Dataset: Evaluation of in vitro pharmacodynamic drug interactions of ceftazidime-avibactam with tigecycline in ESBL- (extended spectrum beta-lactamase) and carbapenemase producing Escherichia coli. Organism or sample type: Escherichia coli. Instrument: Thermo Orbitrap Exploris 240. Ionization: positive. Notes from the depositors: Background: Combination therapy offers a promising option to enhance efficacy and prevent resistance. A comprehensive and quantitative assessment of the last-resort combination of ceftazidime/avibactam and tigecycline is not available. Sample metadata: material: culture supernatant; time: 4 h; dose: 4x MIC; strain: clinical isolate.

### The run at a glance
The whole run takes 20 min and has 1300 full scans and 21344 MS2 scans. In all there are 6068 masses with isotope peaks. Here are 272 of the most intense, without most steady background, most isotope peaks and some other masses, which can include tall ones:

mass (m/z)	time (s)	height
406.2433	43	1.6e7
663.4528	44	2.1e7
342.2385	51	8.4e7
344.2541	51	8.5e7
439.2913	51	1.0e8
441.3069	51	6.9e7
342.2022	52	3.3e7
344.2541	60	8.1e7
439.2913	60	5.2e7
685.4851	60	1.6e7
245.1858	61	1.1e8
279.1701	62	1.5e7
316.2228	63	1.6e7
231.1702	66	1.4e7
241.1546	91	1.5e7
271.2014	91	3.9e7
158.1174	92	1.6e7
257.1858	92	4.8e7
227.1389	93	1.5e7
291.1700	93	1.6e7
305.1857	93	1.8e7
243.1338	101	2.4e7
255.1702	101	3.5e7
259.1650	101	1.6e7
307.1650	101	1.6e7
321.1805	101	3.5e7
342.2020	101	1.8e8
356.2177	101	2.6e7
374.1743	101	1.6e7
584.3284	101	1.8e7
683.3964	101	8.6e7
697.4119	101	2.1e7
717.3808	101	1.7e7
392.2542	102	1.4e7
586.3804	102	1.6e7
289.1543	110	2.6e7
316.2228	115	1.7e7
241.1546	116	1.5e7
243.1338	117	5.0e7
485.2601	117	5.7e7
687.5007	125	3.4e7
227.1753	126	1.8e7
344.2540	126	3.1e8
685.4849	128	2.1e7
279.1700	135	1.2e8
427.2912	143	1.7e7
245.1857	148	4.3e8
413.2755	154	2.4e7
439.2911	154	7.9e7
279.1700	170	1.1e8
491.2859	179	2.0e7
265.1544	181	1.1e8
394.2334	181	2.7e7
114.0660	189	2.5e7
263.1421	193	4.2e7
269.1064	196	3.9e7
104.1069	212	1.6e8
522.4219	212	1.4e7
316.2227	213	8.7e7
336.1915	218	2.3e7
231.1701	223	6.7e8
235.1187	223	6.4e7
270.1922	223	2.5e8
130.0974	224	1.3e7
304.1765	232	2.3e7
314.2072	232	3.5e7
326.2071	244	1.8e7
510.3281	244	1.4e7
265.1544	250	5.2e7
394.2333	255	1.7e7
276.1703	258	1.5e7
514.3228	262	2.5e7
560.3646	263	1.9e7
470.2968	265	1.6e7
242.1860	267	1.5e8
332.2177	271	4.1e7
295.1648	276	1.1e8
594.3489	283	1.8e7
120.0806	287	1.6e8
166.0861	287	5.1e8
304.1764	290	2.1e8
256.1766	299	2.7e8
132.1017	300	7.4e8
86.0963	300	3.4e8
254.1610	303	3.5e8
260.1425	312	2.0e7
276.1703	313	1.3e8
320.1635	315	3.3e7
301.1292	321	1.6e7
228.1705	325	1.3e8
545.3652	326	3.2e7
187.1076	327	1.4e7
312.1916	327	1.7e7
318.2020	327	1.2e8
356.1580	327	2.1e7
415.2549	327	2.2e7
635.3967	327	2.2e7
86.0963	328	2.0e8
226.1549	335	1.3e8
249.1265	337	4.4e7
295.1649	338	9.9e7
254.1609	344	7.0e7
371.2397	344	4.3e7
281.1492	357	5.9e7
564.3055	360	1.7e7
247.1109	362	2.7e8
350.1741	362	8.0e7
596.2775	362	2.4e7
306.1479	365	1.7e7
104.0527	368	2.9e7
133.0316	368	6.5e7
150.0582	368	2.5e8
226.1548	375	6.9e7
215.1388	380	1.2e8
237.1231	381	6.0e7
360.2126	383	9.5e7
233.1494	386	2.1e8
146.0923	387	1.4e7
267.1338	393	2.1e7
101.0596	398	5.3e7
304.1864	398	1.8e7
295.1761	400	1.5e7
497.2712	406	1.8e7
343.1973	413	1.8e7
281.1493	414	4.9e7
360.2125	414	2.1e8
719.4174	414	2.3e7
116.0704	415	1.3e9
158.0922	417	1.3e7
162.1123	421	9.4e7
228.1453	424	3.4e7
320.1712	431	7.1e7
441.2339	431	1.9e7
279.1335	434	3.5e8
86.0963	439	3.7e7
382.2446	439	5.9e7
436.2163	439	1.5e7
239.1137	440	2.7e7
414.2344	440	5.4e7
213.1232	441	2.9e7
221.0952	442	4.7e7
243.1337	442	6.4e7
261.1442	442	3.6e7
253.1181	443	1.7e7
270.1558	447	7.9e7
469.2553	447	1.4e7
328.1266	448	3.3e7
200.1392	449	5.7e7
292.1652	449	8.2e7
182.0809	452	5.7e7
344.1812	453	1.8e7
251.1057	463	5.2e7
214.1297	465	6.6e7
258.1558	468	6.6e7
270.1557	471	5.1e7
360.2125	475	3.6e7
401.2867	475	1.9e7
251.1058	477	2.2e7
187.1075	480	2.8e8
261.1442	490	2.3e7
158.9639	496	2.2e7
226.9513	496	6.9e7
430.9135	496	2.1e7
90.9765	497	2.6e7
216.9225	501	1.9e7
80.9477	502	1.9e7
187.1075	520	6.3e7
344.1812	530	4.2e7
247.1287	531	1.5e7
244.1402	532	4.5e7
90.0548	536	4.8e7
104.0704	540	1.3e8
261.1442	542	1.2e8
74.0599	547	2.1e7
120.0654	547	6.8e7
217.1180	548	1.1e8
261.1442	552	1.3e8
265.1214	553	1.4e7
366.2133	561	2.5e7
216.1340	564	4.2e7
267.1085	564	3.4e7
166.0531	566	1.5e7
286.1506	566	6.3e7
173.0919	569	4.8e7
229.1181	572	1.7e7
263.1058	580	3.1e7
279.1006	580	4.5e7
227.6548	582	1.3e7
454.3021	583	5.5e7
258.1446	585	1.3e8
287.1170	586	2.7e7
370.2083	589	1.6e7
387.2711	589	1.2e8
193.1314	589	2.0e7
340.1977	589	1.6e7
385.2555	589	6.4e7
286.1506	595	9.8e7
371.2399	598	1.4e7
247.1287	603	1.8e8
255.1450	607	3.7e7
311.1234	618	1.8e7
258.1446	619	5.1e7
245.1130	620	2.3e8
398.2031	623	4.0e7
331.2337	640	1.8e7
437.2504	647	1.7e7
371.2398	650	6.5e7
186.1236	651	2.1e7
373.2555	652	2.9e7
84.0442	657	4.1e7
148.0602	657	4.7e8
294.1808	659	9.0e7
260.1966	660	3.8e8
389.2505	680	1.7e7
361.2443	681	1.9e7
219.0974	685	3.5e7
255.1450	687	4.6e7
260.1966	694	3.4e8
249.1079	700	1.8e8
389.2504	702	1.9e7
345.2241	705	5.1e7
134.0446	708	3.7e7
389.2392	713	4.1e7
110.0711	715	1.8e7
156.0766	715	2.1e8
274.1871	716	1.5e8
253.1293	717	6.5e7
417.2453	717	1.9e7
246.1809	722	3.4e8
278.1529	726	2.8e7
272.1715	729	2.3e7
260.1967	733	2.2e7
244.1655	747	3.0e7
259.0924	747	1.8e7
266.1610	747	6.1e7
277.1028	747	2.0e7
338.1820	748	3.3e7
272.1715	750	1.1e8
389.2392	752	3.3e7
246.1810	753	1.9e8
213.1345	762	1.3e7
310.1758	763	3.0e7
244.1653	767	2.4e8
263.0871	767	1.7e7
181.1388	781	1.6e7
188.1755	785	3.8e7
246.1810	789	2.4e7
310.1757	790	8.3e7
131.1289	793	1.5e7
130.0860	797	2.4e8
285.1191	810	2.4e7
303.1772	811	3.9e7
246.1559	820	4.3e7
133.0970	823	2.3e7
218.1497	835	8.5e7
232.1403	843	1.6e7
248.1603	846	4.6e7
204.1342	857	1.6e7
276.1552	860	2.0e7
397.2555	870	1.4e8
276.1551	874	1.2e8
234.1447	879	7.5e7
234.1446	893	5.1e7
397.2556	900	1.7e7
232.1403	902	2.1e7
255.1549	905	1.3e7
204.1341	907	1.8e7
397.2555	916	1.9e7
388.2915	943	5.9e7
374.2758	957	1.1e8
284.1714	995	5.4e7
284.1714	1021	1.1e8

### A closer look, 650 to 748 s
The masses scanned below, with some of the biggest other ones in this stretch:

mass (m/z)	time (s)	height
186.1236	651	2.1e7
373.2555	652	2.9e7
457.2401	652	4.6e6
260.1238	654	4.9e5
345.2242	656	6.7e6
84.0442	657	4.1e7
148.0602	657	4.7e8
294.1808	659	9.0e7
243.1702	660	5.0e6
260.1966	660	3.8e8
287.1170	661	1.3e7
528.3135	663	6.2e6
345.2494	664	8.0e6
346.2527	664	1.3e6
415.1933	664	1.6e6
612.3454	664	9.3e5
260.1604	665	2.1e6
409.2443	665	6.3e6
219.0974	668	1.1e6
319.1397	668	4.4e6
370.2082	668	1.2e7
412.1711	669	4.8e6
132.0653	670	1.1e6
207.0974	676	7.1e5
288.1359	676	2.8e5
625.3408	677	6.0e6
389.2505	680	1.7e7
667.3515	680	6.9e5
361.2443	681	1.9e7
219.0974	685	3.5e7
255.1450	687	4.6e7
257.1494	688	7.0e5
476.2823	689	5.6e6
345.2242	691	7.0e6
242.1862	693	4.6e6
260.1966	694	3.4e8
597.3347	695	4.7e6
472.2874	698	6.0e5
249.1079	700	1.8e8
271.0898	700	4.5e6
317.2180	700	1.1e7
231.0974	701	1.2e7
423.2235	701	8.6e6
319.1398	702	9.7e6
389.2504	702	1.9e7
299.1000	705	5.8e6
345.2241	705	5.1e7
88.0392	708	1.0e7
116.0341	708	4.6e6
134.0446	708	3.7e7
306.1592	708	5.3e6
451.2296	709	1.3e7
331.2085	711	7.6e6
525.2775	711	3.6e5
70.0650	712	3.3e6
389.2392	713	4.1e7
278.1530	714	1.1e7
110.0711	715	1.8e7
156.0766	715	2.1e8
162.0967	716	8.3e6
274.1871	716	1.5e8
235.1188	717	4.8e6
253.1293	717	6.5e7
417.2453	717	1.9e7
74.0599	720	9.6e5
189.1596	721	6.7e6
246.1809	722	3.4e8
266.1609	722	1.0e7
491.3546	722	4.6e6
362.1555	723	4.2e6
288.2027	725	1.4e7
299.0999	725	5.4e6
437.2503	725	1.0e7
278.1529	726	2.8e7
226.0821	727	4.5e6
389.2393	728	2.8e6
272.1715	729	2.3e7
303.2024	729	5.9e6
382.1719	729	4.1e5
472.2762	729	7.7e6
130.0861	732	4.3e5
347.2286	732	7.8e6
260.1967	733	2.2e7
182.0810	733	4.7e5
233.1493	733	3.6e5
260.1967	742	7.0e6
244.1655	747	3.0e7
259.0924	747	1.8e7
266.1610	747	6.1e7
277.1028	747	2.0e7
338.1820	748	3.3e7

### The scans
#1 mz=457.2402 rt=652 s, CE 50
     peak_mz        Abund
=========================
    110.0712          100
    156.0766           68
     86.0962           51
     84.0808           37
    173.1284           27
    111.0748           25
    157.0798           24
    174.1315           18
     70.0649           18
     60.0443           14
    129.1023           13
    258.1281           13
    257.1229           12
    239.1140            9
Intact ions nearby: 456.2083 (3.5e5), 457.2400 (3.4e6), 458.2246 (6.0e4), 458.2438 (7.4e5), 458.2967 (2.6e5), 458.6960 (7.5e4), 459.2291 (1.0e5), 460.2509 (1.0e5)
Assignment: Ion formula probably C19H33N6O7+. Confidence 0.51.
Assigned peaks:
239.1140 C10H15N4O3+
173.1284 C8H17N2O2+
156.0766 C6H10N3O2+
129.1023 C6H13N2O+
110.0712 C5H8N3+
86.0962 C5H12N+
84.0808 C5H10N+
70.0649 C4H8N+
60.0443 C2H6NO+

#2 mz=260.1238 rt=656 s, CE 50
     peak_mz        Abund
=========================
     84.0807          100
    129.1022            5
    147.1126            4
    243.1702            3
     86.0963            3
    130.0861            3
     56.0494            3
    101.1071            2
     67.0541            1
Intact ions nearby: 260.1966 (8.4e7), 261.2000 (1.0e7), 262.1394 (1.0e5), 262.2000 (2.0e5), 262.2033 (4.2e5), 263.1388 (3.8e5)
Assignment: Ion formula C10H18N3O5+; adduct and structure open. Confidence 0.99.
Assigned peaks:
147.1126 C6H15N2O2+
129.1022 C6H13N2O+
84.0807 C5H10N+

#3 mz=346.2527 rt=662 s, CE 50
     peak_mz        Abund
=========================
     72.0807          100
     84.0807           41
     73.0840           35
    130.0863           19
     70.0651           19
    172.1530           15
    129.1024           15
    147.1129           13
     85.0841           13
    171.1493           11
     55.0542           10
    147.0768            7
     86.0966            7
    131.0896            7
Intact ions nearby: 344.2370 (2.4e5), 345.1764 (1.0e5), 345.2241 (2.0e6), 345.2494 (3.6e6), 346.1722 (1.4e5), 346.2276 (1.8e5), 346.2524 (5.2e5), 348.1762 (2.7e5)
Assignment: Tentatively valylvalyllysine, CC(C)C(N)C(=O)NC(C(=O)NC(CCCCN)C(=O)O)C(C)C or a related isomer (C16H32N4O4, [M+H]+). The selected precursor is its M+1 isotope peak. Confidence 0.61.

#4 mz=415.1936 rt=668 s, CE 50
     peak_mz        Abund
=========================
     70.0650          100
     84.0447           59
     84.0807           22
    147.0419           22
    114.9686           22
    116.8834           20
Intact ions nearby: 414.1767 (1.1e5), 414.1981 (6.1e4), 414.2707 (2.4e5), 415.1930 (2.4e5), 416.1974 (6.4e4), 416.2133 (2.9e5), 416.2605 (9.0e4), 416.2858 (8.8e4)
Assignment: Tentatively NC(N)=NCCCC(NC(=O)C(CCC(=O)O)NC(=O)C1CCC(=O)N1)C(=O)O or a related isomer (C16H26N6O7, [M+H]+). This scan alone may not settle the call. Confidence 0.58.
Assigned peaks:
84.0807 C5H10N+
84.0447 C4H6NO+
70.0650 C4H8N+

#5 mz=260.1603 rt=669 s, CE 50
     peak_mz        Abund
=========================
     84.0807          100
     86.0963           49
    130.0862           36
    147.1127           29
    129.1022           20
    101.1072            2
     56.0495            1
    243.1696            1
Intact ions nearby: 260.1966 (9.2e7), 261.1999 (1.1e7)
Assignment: Ion C11H22N3O4+, likely [M+H]+ of C11H21N3O4; structure open. Confidence 0.85. The spectrum may be mixed.
Assigned peaks:
147.1127 C6H15N2O2+
130.0862 C6H12NO2+
129.1022 C6H13N2O+
86.0963 C5H12N+
84.0807 C5H10N+

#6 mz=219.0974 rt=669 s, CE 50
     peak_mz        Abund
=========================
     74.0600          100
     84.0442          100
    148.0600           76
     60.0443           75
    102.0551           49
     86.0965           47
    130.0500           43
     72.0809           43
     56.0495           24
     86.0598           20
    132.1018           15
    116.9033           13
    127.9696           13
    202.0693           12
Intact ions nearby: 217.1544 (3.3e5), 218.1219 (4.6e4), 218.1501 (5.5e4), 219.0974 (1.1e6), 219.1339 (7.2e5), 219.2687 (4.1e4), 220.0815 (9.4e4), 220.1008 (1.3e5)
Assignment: Tentatively Alanine glutamate, CC(N)C(=O)NC(CCC(=O)O)C(=O)O or a related isomer (C8H14N2O5, [M+H]+). Confidence 0.67.
Assigned peaks:
148.0600 C5H10NO4+ loss of C3H5NO
132.1018 C6H14NO2+ loss of C2HNO3
130.0500 C5H8NO3+ loss of C3H7NO2
102.0551 C4H8NO2+
86.0965 C5H12N+
86.0598 C4H8NO+
84.0442 C4H6NO+
74.0600 C3H8NO+
72.0809 C4H10N+
60.0443 C2H6NO+
56.0495 C3H6N+

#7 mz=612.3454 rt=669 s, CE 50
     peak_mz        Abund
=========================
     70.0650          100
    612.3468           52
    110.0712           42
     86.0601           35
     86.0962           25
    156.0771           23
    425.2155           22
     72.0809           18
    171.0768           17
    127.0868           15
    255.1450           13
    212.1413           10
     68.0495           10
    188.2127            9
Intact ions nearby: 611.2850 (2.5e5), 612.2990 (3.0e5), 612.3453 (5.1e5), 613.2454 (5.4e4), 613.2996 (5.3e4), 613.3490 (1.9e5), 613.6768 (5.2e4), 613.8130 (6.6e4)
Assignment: Ion C26H46N9O8+, likely [M+H]+ of C26H45N9O8; structure open. Confidence 0.75. Class: Polypeptides.
Assigned peaks:
612.3468 C26H46N9O8+ precursor
255.1450 C11H19N4O3+
188.2127 C10H26N3+
171.0768 C7H11N2O3+
156.0771 C6H10N3O2+
127.0868 C6H11N2O+
110.0712 C5H8N3+
86.0962 C5H12N+
86.0601 C4H8NO+
72.0809 C4H10N+
70.0650 C4H8N+
68.0495 C4H6N+

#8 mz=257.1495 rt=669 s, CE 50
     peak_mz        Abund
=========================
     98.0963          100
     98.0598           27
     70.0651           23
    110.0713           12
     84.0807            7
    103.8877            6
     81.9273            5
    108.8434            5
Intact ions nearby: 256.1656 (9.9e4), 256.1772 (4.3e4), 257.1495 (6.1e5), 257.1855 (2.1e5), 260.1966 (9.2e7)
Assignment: Ion C12H21N2O4+, likely [M+H]+ of C12H20N2O4; structure open. Confidence 0.74. Class: Carboxylic acids and derivatives.
Assigned peaks:
98.0963 C6H12N+
98.0598 C5H8NO+
84.0807 C5H10N+
70.0651 C4H8N+
Chance of each structure for C12H20N2O4 [M+H]+:
0.10 CCC(C)C(NC(=O)CN1CCCC1=O)C(=O)O
0.06 CC(C)CC(NC(=O)C1CCCN1C=O)C(=O)O (in silico)
0.05 CCC(C)C(NC(=O)C1CCCN1C=O)C(=O)O (in silico)
0.03 CC(C)CC(NC(=O)CN1CCCC1=O)C(=O)O
0.76 something else

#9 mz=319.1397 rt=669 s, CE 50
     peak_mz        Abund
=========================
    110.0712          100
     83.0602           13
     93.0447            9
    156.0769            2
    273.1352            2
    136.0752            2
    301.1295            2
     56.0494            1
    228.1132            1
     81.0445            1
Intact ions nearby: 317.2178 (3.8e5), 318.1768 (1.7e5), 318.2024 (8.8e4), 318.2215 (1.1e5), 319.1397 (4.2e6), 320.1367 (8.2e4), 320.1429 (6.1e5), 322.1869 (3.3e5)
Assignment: Tentatively histidyltyrosine, NC(Cc1cnc[nH]1)C(=O)NC(Cc1ccc(O)cc1)C(=O)O or a related isomer (C15H18N4O4, [M+H]+). Confidence 0.52. Class: Carboxylic acids and derivatives.
Assigned peaks:
110.0712 C5H8N3+
93.0447 C5H5N2+
83.0602 C4H7N2+
Chance of each structure for C15H18N4O4 [M+H]+:
0.34 histidyltyrosine, NC(Cc1cnc[nH]1)C(=O)NC(Cc1ccc(O)cc1)C(=O)O
0.66 something else

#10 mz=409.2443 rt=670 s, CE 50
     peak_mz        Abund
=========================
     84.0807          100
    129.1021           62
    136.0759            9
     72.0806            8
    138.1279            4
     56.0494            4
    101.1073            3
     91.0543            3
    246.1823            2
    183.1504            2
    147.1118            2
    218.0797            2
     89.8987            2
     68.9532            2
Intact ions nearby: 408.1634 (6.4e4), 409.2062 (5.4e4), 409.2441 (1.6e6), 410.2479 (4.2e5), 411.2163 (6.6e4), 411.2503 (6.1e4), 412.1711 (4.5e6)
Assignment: Tentatively Lys-Val-Tyr, CC(C)C(NC(=O)C(N)CCCCN)C(=O)NC(Cc1ccc(O)cc1)C(=O)O or a related isomer (C20H32N4O5, [M+H]+). Confidence 0.69.
Assigned peaks:
136.0759 C8H10NO+
129.1021 C6H13N2O+
84.0807 C5H10N+
72.0806 C4H10N+

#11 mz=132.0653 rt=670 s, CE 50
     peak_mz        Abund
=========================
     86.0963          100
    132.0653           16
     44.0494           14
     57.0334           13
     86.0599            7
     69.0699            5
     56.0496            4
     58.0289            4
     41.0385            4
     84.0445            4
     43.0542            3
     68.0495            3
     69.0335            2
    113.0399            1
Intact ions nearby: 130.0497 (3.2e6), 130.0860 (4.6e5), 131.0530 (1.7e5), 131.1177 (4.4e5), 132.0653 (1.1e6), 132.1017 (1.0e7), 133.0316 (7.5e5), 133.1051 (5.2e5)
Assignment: Ion formula C5H10NO3+; adduct and structure open. Some main peaks are unassigned, so the spectrum may be mixed. The spectrum may be mixed.

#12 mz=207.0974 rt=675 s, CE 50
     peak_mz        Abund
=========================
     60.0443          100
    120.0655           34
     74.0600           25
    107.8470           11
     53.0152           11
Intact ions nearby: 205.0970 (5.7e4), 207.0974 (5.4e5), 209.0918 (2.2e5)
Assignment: Ion formula C7H15N2O5+; adduct and structure open. Confidence 1.00.
Assigned peaks:
120.0655 C4H10NO3+ loss of C3H5NO2
74.0600 C3H8NO+
60.0443 C2H6NO+
Chance of each structure for C7H14N2O5 [M+H]+:
0.06 Serinylthreonine, CC(O)C(NC(=O)C(N)CO)C(=O)O
0.04 2-amino-3-[(2S)-2-amino-3-hydroxypropanoyl]oxybutanoic acid, CC(OC(=O)C(N)CO)C(N)C(=O)O
0.90 something else

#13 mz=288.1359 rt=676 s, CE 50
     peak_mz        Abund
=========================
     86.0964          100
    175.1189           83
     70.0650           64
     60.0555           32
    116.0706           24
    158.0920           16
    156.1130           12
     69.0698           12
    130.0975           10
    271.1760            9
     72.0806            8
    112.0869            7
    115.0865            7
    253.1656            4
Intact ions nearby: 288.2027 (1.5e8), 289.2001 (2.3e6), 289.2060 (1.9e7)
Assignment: Small ions: 158.0920 C6H12N3O2+, 156.1130 C7H14N3O+, 130.0975 C5H12N3O+, 116.0706 C5H10NO2+, 115.0865 C5H11N2O+, 112.0869 C5H10N3+, 86.0964 C5H12N+, 72.0806 C4H10N+, 70.0650 C4H8N+, 69.0698 C5H9+. The spectrum may be mixed.

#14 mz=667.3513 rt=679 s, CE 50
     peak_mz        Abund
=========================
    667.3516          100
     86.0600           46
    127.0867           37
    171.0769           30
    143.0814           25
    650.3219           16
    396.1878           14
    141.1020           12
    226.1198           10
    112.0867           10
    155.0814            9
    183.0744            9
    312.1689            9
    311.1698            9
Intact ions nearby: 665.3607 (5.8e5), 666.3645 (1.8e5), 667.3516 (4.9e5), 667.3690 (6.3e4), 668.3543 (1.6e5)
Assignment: C30H52N4NaO11+ fits the precursor's mass; [M+Na]+ of C30H52N4O11. Structure not assigned.
Assigned peaks:
667.3516 C30H52N4NaO11+ precursor
396.1878 C19H28N2O7+•
312.1689 C16H23N3NaO2+
311.1698 C13H27O8+
226.1198 C13H17NNaO+
183.0744 C6H12N2NaO3+
171.0769 C7H11N2O3+
155.0814 C7H11N2O2+
143.0814 C6H11N2O2+
141.1020 C7H13N2O+
127.0867 C6H11N2O+
112.0867 C5H10N3+
86.0600 C4H8NO+

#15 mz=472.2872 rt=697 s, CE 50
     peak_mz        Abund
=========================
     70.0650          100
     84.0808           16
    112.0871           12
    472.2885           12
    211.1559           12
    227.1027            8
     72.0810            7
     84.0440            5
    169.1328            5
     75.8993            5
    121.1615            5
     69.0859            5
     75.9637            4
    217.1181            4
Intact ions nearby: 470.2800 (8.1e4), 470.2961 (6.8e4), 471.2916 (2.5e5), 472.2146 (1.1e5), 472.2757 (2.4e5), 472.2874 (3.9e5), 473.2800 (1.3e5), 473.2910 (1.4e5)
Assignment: Ion formula C20H38N7O6+; adduct and structure open. Confidence 0.91.
Assigned peaks:
472.2885 C20H38N7O6+ precursor
227.1027 C10H15N2O4+
217.1181 C9H17N2O4+
211.1559 C10H19N4O+
169.1328 C9H17N2O+
112.0871 C5H10N3+
84.0808 C5H10N+
84.0440 C4H6NO+
72.0810 C4H10N+
70.0650 C4H8N+

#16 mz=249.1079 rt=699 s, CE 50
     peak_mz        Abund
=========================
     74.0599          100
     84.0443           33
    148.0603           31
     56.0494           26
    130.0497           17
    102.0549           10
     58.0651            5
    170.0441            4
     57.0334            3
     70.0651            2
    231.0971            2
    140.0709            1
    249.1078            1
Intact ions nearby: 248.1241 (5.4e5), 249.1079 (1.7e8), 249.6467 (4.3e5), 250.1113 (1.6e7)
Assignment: Ion formula C9H17N2O6+; adduct and structure open. Confidence 1.00.
Assigned peaks:
249.1078 C9H17N2O6+ precursor
170.0441 C7H8NO4+
148.0603 C5H10NO4+
130.0497 C5H8NO3+
102.0549 C4H8NO2+
84.0443 C4H6NO+
74.0599 C3H8NO+
58.0651 C3H8N+
56.0494 C3H6N+

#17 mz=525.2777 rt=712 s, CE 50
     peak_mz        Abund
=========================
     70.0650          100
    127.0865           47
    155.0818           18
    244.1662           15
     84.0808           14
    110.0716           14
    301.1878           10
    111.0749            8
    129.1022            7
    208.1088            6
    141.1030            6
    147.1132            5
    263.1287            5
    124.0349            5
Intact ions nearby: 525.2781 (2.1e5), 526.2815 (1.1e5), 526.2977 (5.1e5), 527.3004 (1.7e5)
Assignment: Ion C22H37N8O7+, likely [M+H]+ of C22H36N8O7; structure open. Confidence 0.84.
Assigned peaks:
263.1287 C16H15N4+
244.1662 C11H22N3O3+
208.1088 C10H14N3O2+
155.0818 C7H11N2O2+
147.1132 C6H15N2O2+
141.1030 C7H13N2O+
129.1022 C6H13N2O+
127.0865 C6H11N2O+
110.0716 C5H8N3+
84.0808 C5H10N+
70.0650 C4H8N+

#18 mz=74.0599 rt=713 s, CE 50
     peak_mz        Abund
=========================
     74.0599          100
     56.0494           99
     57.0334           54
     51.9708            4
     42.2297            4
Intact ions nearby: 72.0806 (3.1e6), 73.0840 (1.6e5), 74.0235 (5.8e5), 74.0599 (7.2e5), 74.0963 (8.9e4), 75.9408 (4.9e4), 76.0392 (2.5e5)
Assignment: Ion formula C3H8NO+; adduct and structure open. Confidence 1.00.
Assigned peaks:
74.0599 C3H8NO+ precursor
57.0334 C3H5O+ loss of NH3
56.0494 C3H6N+ loss of H2O
Chance of each structure for C3H7NO [M+H]+:
0.08 Propanamide, CCC(N)=O
0.08 2-aminoprop-2-en-1-ol, C=C(N)CO
0.08 N-Methylacetamide, CNC(C)=O
0.08 Aminoacetone, CC(=O)CN
0.08 3-aminoprop-2-en-1-ol, NC=CCO
0.60 something else

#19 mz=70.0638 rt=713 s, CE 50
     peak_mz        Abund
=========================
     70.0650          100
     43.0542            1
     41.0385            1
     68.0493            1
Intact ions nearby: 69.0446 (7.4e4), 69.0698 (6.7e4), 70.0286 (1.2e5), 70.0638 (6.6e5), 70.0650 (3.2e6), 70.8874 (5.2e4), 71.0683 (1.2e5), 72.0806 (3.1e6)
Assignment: Ion formula probably C4H8N+. Confidence 0.88.
Assigned peaks:
70.0650 C4H8N+ precursor
43.0542 C3H7+ loss of HCN
41.0385 C3H5+ loss of CH3N

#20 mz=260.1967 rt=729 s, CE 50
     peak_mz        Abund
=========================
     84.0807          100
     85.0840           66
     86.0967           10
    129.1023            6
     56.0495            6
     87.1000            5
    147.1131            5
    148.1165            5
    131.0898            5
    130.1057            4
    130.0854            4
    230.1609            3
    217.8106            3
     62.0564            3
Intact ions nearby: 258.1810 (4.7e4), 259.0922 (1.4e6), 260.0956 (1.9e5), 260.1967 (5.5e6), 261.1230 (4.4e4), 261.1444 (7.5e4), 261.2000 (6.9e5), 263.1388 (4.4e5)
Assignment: Tentatively H-Lys-Leu-OH, CC(C)CC(NC(=O)C(N)CCCCN)C(=O)O or a related isomer (C12H25N3O3, [M+H]+). Confidence 0.60. Class: Carboxylic acids and derivatives.
Assigned peaks:
147.1131 C6H15N2O2+
129.1023 C6H13N2O+
86.0967 C5H12N+
84.0807 C5H10N+
56.0495 C3H6N+

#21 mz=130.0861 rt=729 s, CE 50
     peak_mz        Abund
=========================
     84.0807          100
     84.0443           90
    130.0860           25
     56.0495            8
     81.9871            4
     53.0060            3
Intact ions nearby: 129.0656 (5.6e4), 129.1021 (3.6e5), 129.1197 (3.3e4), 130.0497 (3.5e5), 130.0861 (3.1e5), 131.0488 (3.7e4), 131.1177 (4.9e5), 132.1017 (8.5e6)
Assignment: [M+H]+ of C6H11NO2; best candidate, uncertain: Pipecolic acid, O=C(O)C1CCCCN1. Confidence 0.70. The spectrum may be mixed.
Assigned peaks:
130.0860 C6H12NO2+ precursor
84.0807 C5H10N+ loss of CH2O2
84.0443 C4H6NO+ loss of C2H6O
56.0495 C3H6N+ loss of C3H6O2
Chance of each structure for C6H11NO2 [M+H]+:
0.70 Pipecolic acid, O=C(O)C1CCCCN1
0.30 something else

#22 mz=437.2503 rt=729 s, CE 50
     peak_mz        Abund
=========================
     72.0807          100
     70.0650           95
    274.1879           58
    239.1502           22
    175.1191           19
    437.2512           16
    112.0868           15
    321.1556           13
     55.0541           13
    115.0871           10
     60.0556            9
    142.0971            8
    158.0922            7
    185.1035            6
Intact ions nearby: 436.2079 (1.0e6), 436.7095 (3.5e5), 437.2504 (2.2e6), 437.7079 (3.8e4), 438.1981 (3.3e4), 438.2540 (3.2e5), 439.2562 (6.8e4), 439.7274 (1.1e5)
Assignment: Tentatively Val-Arg-Tyr, CC(C)C(N)C(=O)NC(CCCN=C(N)N)C(=O)NC(Cc1ccc(O)cc1)C(=O)O or a related isomer (C20H32N6O5, [M+H]+). Confidence 0.52.
Assigned peaks:
437.2512 C20H33N6O5+ precursor
321.1556 C15H21N4O4+
274.1879 C11H24N5O3+
239.1502 C11H19N4O2+
185.1035 C7H13N4O2+
175.1191 C6H15N4O2+
158.0922 C6H12N3O2+
142.0971 C6H12N3O+
115.0871 C5H11N2O+
112.0868 C5H10N3+
72.0807 C4H10N+
70.0650 C4H8N+
55.0541 C4H7+
Chance of each structure for C20H32N6O5 [M+H]+:
0.29 Val-Arg-Tyr, CC(C)C(N)C(=O)NC(CCCN=C(N)N)C(=O)NC(Cc1ccc(O)cc1)C(=O)O
0.71 something else

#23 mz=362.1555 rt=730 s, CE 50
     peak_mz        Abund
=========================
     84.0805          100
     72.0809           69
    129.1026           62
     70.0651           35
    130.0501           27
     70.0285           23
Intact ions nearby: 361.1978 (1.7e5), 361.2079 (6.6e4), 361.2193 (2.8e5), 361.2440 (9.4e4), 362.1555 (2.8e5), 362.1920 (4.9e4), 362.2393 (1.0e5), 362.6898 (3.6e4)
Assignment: Tentatively Val-Asp-Glu, CC(C)C(N)C(=O)NC(CC(=O)O)C(=O)NC(CCC(=O)O)C(=O)O or a related isomer (C14H23N3O8, [M+H]+). Confidence 0.51. Class: Polypeptides.
Assigned peaks:
130.0501 C5H8NO3+
129.1026 C6H13N2O+
84.0805 C5H10N+
72.0809 C4H10N+
70.0651 C4H8N+
70.0285 C3H4NO+
Chance of each structure for C14H23N3O8 [M+H]+:
0.34 Val-Asp-Glu, CC(C)C(N)C(=O)NC(CC(=O)O)C(=O)NC(CCC(=O)O)C(=O)O
0.04 Val-Glu-Asp, CC(C)C(N)C(=O)NC(CCC(=O)O)C(=O)NC(CC(=O)O)C(=O)O
0.62 something else

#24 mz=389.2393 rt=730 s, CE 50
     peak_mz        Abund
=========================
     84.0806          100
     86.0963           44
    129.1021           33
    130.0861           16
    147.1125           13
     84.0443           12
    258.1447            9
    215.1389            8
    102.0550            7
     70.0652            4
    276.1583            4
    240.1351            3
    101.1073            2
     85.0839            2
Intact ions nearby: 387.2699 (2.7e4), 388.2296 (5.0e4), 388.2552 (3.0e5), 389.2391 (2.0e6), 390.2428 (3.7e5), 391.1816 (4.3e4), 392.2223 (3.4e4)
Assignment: Tentatively Lys-Ile-Glu, CCC(C)C(NC(=O)C(N)CCCCN)C(=O)NC(CCC(=O)O)C(=O)O or a related isomer (C17H32N4O6, [M+H]+). Confidence 0.50.
Assigned peaks:
258.1447 C11H20N3O4+
215.1389 C10H19N2O3+
147.1125 C6H15N2O2+
130.0861 C6H12NO2+
129.1021 C6H13N2O+
102.0550 C4H8NO2+
86.0963 C5H12N+
84.0806 C5H10N+
84.0443 C4H6NO+
70.0652 C4H8N+
Chance of each structure for C17H32N4O6 [M+H]+:
0.30 Lys-Ile-Glu, CCC(C)C(NC(=O)C(N)CCCCN)C(=O)NC(CCC(=O)O)C(=O)O
0.11 Lys-Leu-Glu, CC(C)CC(NC(=O)C(N)CCCCN)C(=O)NC(CCC(=O)O)C(=O)O
0.59 something else

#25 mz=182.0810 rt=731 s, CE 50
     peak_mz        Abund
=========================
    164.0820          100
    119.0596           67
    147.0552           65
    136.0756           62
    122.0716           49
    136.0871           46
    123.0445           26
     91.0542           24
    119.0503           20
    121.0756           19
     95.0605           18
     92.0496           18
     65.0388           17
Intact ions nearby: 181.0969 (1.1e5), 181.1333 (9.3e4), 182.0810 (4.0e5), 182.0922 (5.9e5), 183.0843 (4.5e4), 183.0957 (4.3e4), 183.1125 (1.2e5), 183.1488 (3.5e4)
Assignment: Ion formula C9H12NO3+; adduct and structure open. The spectrum may be mixed.

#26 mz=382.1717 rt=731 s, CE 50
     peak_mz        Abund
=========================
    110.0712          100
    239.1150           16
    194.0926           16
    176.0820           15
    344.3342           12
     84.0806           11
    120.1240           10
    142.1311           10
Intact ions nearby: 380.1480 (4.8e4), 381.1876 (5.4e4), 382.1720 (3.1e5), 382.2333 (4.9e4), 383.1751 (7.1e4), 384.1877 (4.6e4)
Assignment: Ion C16H24N5O6+, likely [M+H]+ of C16H23N5O6; structure open. Confidence 0.73.
Assigned peaks:
239.1150 C12H17NO4+•
194.0926 C9H12N3O2+
176.0820 C9H10N3O+
110.0712 C5H8N3+
84.0806 C5H10N+

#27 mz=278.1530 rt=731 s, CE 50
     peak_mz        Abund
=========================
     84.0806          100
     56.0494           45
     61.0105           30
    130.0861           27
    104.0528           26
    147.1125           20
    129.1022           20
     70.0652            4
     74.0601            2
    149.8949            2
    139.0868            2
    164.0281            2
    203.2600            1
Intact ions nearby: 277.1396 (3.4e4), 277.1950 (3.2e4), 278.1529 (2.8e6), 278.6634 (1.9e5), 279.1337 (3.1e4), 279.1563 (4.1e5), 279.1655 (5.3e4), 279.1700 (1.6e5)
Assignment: Tentatively methionyllysine, CSCCC(N)C(=O)NC(CCCCN)C(=O)O or a related isomer (C11H23N3O3S, [M+H]+). Confidence 0.66.
Assigned peaks:
147.1125 C6H15N2O2+
130.0861 C6H12NO2+
129.1022 C6H13N2O+
104.0528 C4H10NS+
84.0806 C5H10N+
61.0105 C2H5S+
56.0494 C3H6N+

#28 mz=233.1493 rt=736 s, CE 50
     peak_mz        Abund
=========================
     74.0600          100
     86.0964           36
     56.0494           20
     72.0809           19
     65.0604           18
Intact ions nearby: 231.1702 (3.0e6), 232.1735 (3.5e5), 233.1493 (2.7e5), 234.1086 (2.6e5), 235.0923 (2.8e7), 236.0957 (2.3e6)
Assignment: Ion C10H21N2O4+, likely [M+H]+ of C10H20N2O4; structure open. Confidence 0.91.
Assigned peaks:
86.0964 C5H12N+
74.0600 C3H8NO+
72.0809 C4H10N+
56.0494 C3H6N+
Chance of each structure for C10H20N2O4 [M+H]+:
0.09 Threonylleucine, CC(C)CC(NC(=O)C(N)C(C)O)C(=O)O
0.05 2-[(3-amino-2-hydroxybutanoyl)amino]-4-methylpentanoic acid, CC(C)CC(NC(=O)C(O)C(C)N)C(=O)O
0.86 something else

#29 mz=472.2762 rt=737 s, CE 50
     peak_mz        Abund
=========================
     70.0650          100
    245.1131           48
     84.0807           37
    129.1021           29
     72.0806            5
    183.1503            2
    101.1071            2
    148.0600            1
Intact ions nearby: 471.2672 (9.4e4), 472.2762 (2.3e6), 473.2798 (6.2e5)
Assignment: Ion formula C21H38N5O7+; adduct and structure open. Confidence 1.00.
Assigned peaks:
245.1131 C10H17N2O5+
129.1021 C6H13N2O+
84.0807 C5H10N+
72.0806 C4H10N+
70.0650 C4H8N+

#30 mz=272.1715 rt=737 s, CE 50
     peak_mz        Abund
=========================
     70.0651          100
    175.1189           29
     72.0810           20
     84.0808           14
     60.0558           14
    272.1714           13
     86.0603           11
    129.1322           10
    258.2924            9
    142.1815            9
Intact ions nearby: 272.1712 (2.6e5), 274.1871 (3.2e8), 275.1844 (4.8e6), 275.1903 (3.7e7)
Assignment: Ion C11H22N5O3+, likely [M+H]+ of C11H21N5O3; structure open. Confidence 0.98.
Assigned peaks:
272.1714 C11H22N5O3+ precursor
175.1189 C6H15N4O2+ loss of C5H7NO
86.0603 C4H8NO+
84.0808 C5H10N+
72.0810 C4H10N+
70.0651 C4H8N+
Chance of each structure for C11H21N5O3 [M+H]+:
0.12 NC(N)=NCCCC(N)C(=O)N1CCCC1C(=O)O
0.03 Prolylarginine, N=C(N)NCCCC(NC(=O)C1CCCN1)C(=O)O
0.85 something else

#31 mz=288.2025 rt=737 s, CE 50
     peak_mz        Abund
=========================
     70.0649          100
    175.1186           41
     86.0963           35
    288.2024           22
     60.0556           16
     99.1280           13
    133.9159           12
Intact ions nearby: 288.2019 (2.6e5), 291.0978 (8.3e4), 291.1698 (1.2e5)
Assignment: Ion C12H26N5O3+, likely [M+H]+ of C12H25N5O3; structure open. Confidence 0.98.
Assigned peaks:
288.2024 C12H26N5O3+ precursor
175.1186 C6H15N4O2+
86.0963 C5H12N+
70.0649 C4H8N+

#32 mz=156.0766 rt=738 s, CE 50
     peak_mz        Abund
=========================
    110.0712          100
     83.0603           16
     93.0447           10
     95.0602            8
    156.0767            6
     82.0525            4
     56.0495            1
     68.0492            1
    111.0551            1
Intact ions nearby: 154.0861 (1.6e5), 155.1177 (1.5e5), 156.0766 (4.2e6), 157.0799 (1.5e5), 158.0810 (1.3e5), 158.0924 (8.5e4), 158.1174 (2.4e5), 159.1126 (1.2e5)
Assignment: [M+H]+ of histidine (C6H9N3O2); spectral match. NC(Cc1cnc[nH]1)C(=O)O.
Assigned peaks:
156.0767 C6H10N3O2+ precursor
111.0551 C5H7N2O+ loss of CH3NO
110.0712 C5H8N3+ histidine immonium
95.0602 C5H7N2+ loss of CH3NO2
93.0447 C5H5N2+ loss of CH5NO2
83.0603 C4H7N2+ loss of C2H3NO2
68.0492 C4H6N+ loss of C2H4N2O2
56.0495 C3H6N+

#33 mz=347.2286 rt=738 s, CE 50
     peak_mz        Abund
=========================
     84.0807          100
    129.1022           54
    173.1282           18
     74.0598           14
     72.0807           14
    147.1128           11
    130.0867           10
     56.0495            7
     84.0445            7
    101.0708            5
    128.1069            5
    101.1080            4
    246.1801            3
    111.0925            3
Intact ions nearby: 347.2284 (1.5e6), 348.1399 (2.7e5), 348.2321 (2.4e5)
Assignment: Ion C15H31N4O5+, likely [M+H]+ of C15H30N4O5; structure open. Confidence 1.00. Class: Polypeptides.
Assigned peaks:
173.1282 C8H17N2O2+
147.1128 C6H15N2O2+
130.0867 C6H12NO2+
129.1022 C6H13N2O+
128.1069 C7H14NO+
101.0708 C4H9N2O+
84.0807 C5H10N+
84.0445 C4H6NO+
74.0598 C3H8NO+
72.0807 C4H10N+
56.0495 C3H6N+
Chance of each structure for C15H30N4O5 [M+H]+:
0.49 threonylvalyllysine, CC(C)C(NC(=O)C(N)C(C)O)C(=O)NC(CCCCN)C(=O)O
0.51 something else

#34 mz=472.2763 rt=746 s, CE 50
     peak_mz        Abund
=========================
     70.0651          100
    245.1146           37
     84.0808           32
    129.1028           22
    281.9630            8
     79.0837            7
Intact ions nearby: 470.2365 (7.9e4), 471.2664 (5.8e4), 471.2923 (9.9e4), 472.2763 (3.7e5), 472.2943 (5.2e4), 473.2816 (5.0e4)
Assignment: Ion C21H38N5O7+, likely [M+H]+ of C21H37N5O7; structure open. Confidence 1.00.
Assigned peaks:
129.1028 C6H13N2O+
84.0808 C5H10N+
70.0651 C4H8N+
Chance of each structure for C21H37N5O7 [M+H]+:
0.20 CC(C)C(NC(=O)C(N)CCCCN)C(=O)N1CCCC1C(=O)NC(CCC(=O)O)C(=O)O (in silico)
0.80 something else

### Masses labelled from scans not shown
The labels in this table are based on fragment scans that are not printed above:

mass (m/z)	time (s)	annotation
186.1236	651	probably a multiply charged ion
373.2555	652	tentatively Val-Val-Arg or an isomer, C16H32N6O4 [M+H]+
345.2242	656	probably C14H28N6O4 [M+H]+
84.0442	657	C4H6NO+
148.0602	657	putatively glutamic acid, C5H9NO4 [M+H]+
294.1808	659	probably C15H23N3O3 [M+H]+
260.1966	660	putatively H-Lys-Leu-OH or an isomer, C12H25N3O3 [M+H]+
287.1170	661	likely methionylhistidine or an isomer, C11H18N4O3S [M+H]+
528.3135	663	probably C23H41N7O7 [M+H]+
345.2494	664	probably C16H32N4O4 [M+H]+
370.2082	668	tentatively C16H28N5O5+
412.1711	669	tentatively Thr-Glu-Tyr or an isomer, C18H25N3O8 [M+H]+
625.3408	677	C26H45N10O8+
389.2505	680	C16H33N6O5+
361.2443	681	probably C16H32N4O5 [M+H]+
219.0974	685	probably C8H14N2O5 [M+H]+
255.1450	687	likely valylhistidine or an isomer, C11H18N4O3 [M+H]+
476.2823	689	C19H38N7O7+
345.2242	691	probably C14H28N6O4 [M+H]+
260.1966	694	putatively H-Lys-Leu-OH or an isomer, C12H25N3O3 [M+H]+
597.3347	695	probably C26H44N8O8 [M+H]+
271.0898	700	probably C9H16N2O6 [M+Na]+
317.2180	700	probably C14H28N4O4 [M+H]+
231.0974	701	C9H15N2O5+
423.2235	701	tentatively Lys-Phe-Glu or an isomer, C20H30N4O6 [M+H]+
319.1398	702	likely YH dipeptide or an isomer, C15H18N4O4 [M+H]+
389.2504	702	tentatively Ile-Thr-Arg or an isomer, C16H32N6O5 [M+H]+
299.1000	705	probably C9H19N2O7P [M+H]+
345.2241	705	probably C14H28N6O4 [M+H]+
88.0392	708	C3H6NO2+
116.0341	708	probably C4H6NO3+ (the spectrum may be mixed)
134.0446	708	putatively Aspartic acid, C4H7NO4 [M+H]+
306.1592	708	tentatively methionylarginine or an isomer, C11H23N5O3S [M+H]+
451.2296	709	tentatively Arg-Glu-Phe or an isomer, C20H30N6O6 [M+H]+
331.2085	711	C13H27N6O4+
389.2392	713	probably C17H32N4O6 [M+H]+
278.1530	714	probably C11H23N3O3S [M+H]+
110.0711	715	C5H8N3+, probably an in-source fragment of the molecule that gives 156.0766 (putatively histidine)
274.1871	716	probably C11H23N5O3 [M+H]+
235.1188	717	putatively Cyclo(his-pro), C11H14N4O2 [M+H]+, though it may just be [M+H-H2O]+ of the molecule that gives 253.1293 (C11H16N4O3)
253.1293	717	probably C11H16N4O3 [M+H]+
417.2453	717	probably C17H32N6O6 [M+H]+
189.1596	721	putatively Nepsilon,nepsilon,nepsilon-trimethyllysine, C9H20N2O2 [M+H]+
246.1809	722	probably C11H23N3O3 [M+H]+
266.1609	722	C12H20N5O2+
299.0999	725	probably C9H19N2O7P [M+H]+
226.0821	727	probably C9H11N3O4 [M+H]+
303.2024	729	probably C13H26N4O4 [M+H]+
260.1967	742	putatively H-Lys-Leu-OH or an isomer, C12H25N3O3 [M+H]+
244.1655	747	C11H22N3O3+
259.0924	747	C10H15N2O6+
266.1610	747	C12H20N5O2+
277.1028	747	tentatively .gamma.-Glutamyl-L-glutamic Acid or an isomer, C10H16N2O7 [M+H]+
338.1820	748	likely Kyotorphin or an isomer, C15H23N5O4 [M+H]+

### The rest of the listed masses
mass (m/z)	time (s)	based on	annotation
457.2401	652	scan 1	tentatively C19H33N6O7+
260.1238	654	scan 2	C10H18N3O5+
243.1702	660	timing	probably [M+H-NH3]+ of the molecule that gives 260.1966 (putatively H-Lys-Leu-OH or an isomer)
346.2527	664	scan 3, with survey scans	probably an isotope peak of 345.2494
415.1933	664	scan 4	tentatively NC(N)=NCCCC(NC(=O)C(CCC(=O)O)NC(=O)C1CCC(=O)N1)C(=O)O or an isomer, C16H26N6O7 [M+H]+
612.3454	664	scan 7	probably C26H45N9O8 [M+H]+
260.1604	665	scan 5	probably C11H21N3O4 [M+H]+ (the spectrum may be mixed)
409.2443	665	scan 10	tentatively Lys-Val-Tyr or an isomer, C20H32N4O5 [M+H]+
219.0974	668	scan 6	tentatively Alanine glutamate or an isomer, C8H14N2O5 [M+H]+
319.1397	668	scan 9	tentatively histidyltyrosine or an isomer, C15H18N4O4 [M+H]+
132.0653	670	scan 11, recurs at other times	probably C5H10NO3+ (the spectrum may be mixed) (perhaps background, or a peak's tail)
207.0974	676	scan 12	C7H15N2O5+
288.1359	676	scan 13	not assigned
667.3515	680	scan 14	probably C30H52N4O11 [M+Na]+
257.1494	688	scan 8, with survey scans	probably an isotope peak of 255.1450, and not the ion that its scan alone suggests
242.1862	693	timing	probably [M+H-H2O]+ of the molecule that gives 260.1966 (putatively H-Lys-Leu-OH or an isomer)
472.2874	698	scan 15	C20H38N7O6+
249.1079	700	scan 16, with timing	probably [M+H]+ of the molecule that gives 271.0898 (C9H16N2O6)
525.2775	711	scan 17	probably C22H36N8O7 [M+H]+
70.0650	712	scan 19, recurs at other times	tentatively C4H8N+ (perhaps background, or a peak's tail)
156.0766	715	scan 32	putatively histidine, C6H9N3O2 [M+H]+
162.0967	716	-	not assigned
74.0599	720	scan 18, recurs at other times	C3H8NO+ (perhaps background, or a peak's tail)
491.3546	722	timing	probably [2M+H]+ of the molecule that gives 246.1809 (C11H23N3O3)
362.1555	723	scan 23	tentatively Val-Asp-Glu or an isomer, C14H23N3O8 [M+H]+
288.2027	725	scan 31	probably C12H25N5O3 [M+H]+
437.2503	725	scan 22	tentatively Val-Arg-Tyr or an isomer, C20H32N6O5 [M+H]+
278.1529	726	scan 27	tentatively methionyllysine or an isomer, C11H23N3O3S [M+H]+
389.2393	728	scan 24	tentatively Lys-Ile-Glu or an isomer, C17H32N4O6 [M+H]+
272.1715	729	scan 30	probably C11H21N5O3 [M+H]+
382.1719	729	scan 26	probably C16H23N5O6 [M+H]+
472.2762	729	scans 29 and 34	probably C21H37N5O7 [M+H]+
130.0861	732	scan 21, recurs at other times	tentatively Pipecolic acid, C6H11NO2 [M+H]+ (the spectrum may be mixed) (perhaps background, or a peak's tail)
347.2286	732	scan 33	probably C15H30N4O5 [M+H]+
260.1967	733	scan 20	tentatively H-Lys-Leu-OH or an isomer, C12H25N3O3 [M+H]+
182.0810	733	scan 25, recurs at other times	probably C9H12NO3+ (the spectrum may be mixed) (perhaps background, or a peak's tail)
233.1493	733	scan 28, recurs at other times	probably C10H20N2O4 [M+H]+ (perhaps background, or a peak's tail)

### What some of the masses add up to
- At 660 s, 2 masses probably come from one molecule, putatively H-Lys-Leu-OH or an isomer (C12H25N3O3): 260.1966 [M+H]+ and 243.1702 [M+H-NH3]+.
- At 694 s, 2 masses probably come from one molecule, putatively H-Lys-Leu-OH or an isomer (C12H25N3O3): 260.1966 [M+H]+ and 242.1862 [M+H-H2O]+.
- At 700 s, 2 masses probably come from one molecule, C9H16N2O6: 271.0898 [M+Na]+ and 249.1079 [M+H]+.
- At 715 s, 2 masses probably come from one molecule, putatively histidine (C6H9N3O2): 156.0766 [M+H]+ and 110.0711 fragment.
- At 722 s, 2 masses probably come from one molecule, C11H23N3O3: 246.1809 [M+H]+ and 491.3546 [2M+H]+.